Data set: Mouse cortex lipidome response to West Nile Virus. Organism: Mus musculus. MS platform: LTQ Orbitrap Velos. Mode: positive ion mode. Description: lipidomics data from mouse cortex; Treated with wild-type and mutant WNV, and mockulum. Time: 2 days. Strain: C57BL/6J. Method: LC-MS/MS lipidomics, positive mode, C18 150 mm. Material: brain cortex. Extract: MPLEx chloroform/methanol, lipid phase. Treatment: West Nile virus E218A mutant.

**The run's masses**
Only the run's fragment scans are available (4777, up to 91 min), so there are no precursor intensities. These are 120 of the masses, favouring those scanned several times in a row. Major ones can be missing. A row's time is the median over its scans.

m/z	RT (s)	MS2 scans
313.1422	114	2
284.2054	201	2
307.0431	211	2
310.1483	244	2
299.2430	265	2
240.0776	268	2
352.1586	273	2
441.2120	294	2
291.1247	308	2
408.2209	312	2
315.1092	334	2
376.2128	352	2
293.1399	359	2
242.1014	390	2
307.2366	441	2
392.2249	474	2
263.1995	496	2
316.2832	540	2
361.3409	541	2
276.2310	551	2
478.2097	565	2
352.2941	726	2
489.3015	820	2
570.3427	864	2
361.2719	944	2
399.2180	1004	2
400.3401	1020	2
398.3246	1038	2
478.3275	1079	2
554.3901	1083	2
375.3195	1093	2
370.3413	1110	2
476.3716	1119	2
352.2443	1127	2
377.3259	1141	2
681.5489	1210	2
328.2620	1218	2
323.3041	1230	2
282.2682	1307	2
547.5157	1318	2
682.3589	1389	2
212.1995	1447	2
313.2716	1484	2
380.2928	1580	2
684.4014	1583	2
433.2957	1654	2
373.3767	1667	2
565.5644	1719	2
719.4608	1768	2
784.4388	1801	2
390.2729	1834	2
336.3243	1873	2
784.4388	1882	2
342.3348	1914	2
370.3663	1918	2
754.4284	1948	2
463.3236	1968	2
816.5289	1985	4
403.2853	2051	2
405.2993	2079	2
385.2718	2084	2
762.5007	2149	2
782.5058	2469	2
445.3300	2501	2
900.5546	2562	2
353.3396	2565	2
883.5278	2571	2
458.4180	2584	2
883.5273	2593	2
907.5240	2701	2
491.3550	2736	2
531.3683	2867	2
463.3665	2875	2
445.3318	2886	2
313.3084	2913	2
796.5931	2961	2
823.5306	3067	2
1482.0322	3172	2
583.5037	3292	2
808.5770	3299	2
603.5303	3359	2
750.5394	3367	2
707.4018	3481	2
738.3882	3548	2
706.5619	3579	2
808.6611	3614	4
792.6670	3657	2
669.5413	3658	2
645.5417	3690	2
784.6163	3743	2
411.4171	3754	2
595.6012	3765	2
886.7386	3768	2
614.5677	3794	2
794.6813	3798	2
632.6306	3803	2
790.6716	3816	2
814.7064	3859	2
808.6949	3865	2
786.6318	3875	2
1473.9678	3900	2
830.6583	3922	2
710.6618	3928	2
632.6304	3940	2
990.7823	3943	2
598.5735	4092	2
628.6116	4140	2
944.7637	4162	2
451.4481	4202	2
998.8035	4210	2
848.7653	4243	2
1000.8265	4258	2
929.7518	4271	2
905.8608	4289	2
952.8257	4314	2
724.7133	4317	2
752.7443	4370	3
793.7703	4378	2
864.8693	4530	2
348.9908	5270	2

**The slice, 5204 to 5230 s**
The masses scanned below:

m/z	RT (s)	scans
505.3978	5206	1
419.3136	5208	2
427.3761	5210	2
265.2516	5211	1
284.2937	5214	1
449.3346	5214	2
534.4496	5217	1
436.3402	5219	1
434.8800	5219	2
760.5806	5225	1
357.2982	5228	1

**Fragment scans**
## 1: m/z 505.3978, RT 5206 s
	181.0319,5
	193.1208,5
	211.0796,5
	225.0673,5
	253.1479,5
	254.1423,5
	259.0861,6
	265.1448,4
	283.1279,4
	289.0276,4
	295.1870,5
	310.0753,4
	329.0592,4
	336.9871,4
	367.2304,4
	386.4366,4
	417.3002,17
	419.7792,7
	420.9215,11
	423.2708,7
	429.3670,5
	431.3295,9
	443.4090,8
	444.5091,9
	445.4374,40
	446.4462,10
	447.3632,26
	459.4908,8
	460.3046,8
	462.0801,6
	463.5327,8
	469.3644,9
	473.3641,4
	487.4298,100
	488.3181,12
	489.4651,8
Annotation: Best ion formula, uncertain: C30H53N2O4+. This scan alone may not settle the call. Some main peaks are unassigned, so the spectrum may be mixed.

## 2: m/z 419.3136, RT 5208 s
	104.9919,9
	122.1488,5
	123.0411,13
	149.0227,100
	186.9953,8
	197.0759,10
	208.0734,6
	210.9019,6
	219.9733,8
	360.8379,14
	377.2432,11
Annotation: Best ion formula, uncertain: C26H43O4+. Class: Benzene and substituted derivatives.
Candidates for C26H42O4 [M+H]+, with the chance of each: 0.09 Octyl decyl phthalate, CCCCCCCCCCOC(=O)c1ccccc1C(=O)OCCCCCCCC | 0.04 Diisononyl phthalate, CC(C)CCCCCCOC(=O)c1ccccc1C(=O)OCCCCCCC(C)C | 0.87 not listed
Peaks: m/z 149.0227 C8H5O3+

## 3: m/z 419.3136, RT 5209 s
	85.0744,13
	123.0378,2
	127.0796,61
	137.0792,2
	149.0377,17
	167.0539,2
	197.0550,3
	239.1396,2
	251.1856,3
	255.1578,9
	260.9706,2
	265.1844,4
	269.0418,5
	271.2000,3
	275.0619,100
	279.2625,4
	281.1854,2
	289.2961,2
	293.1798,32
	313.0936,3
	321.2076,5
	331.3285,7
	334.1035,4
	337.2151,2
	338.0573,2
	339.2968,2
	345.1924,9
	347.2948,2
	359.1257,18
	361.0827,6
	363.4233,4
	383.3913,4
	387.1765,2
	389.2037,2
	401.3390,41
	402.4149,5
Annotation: Best ion formula, uncertain: C26H43O4+. This scan alone may not settle the call. Some main peaks are unassigned, so the spectrum may be mixed.

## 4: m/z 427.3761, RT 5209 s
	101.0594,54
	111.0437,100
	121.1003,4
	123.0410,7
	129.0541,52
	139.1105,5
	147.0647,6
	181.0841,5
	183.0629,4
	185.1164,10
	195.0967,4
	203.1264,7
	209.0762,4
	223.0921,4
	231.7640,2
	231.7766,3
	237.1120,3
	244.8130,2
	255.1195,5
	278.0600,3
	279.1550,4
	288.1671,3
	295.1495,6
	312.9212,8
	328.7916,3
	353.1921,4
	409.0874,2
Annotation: Ion C26H51O4+, likely [M+H]+ of C26H50O4; structure open. Class: Fatty Acyls.
Candidates for C26H50O4 [M+H]+, with the chance of each: 0.21 bis(8-methylnonyl) hexanedioate, CC(C)CCCCCCCOC(=O)CCCCC(=O)OCCCCCCCC(C)C | 0.08 didecyl hexanedioate, CCCCCCCCCCOC(=O)CCCCC(=O)OCCCCCCCCCC | 0.03 bis(5-methyl-2-propan-2-ylhexyl) hexanedioate, CC(C)CCC(COC(=O)CCCCC(=O)OCC(CCC(C)C)C(C)C)C(C)C | 0.68 not listed
Peaks: m/z 101.0594 C5H9O2+ | m/z 111.0437 C6H7O2+ | m/z 129.0541 C6H9O3+ | m/z 139.1105 C9H15O+ | m/z 147.0647 C6H11O4+ | m/z 185.1164 C10H17O3+ | m/z 203.1264 C10H19O4+

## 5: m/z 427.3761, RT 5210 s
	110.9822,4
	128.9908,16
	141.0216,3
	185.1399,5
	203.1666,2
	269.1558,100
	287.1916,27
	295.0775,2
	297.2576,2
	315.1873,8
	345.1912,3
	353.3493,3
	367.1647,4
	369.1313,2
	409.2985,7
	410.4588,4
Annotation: The ion is C26H51O4+. This scan alone may not settle the call. Some main peaks are unassigned, so the spectrum may be mixed.

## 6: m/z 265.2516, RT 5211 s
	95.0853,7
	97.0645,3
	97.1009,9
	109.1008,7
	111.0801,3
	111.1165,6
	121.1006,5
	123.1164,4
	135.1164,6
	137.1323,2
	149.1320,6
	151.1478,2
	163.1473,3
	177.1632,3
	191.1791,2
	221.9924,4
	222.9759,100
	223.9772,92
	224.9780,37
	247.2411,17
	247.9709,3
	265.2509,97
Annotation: The ion is C18H33O+. Some main peaks are unassigned, so the spectrum may be mixed.

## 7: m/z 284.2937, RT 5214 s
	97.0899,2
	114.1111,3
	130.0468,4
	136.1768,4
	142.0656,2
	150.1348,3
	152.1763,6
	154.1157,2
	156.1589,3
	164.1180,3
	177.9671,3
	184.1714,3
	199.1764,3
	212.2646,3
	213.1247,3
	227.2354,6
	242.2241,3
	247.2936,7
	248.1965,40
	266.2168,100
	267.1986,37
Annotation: Best ion formula, uncertain: C18H38NO+. This scan alone may not settle the call.

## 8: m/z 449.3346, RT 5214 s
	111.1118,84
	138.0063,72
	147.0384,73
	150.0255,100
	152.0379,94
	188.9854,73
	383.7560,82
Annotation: Best ion formula, uncertain: C26H45N2O4+. This scan alone may not settle the call.

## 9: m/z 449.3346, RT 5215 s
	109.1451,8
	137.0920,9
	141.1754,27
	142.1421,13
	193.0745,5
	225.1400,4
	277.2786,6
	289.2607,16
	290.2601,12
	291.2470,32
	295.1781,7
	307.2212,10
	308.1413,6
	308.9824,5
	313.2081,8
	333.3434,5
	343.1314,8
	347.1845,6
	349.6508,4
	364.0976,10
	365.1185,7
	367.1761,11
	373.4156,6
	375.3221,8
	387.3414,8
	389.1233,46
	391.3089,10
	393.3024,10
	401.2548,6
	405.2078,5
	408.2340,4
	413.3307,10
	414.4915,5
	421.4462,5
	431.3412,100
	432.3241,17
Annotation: Best ion formula, uncertain: C26H45N2O4+. This scan alone may not settle the call.

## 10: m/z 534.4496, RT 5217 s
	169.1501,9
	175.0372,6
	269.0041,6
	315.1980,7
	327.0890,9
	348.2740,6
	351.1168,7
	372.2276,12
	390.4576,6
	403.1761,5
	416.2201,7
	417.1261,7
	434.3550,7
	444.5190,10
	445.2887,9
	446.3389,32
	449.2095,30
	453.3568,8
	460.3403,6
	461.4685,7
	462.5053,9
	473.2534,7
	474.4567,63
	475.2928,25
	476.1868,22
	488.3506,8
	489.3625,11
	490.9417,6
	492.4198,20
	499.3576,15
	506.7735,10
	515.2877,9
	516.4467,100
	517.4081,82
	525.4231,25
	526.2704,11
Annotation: Best ion formula, uncertain: C33H60NO4+.

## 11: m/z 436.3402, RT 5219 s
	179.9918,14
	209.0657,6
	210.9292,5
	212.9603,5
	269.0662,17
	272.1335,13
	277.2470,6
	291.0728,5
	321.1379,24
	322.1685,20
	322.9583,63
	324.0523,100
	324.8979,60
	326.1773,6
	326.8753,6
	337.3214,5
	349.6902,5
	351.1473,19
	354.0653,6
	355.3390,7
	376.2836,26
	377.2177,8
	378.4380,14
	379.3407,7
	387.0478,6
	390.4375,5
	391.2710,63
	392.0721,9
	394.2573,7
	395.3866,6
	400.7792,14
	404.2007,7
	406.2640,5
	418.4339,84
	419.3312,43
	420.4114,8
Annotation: Best ion formula, uncertain: C26H46NO4+. Some main peaks are unassigned, so the spectrum may be mixed.

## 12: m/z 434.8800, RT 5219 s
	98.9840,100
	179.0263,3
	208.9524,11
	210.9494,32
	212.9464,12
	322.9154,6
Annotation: Reads as inorganic or metal-containing ion.

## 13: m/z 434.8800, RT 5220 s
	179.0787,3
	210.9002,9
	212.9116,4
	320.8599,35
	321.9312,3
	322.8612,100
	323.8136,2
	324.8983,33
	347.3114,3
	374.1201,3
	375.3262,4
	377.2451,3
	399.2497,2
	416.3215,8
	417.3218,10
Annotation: Reads as inorganic or metal-containing ion. This scan alone may not settle the call.

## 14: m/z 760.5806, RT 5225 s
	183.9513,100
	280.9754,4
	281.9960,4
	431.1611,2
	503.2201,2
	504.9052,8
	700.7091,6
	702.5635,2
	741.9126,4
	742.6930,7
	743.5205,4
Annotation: The ion is C42H83NO8P+. This scan alone may not settle the call. Some main peaks are unassigned, so the spectrum may be mixed.

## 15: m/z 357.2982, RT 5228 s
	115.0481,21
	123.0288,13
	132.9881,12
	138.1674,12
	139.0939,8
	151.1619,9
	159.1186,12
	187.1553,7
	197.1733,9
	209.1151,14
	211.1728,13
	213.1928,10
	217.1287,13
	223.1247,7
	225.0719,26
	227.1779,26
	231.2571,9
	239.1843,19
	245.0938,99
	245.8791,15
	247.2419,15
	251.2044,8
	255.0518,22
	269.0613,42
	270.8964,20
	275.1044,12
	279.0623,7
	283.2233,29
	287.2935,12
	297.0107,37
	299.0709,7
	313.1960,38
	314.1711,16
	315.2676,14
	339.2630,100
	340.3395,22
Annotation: Best ion formula, uncertain: C21H41O4+. This scan alone may not settle the call. Some main peaks are unassigned, so the spectrum may be mixed.

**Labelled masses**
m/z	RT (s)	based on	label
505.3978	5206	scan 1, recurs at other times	tentatively C30H53N2O4+ (the spectrum may be mixed) (perhaps background, or a peak's tail)
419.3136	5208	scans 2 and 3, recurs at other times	tentatively C26H43O4+ (perhaps background, or a peak's tail)
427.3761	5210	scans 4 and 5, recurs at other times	probably C26H50O4 [M+H]+ (perhaps background, or a peak's tail)
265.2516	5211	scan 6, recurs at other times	probably C18H33O+ (the spectrum may be mixed) (perhaps background, or a peak's tail)
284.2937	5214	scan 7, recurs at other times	tentatively C18H38NO+ (perhaps background, or a peak's tail)
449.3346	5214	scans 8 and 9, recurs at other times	tentatively C26H45N2O4+ (perhaps background, or a peak's tail)
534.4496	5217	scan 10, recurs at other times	tentatively C33H60NO4+ (perhaps background, or a peak's tail)
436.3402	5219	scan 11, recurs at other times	tentatively C26H46NO4+ (the spectrum may be mixed) (perhaps background, or a peak's tail)
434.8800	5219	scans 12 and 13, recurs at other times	probably an inorganic or metal-containing ion (perhaps background, or a peak's tail)
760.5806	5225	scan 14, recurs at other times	probably C42H83NO8P+ (the spectrum may be mixed) (perhaps background, or a peak's tail)
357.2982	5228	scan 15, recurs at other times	tentatively C21H41O4+ (the spectrum may be mixed) (perhaps background, or a peak's tail)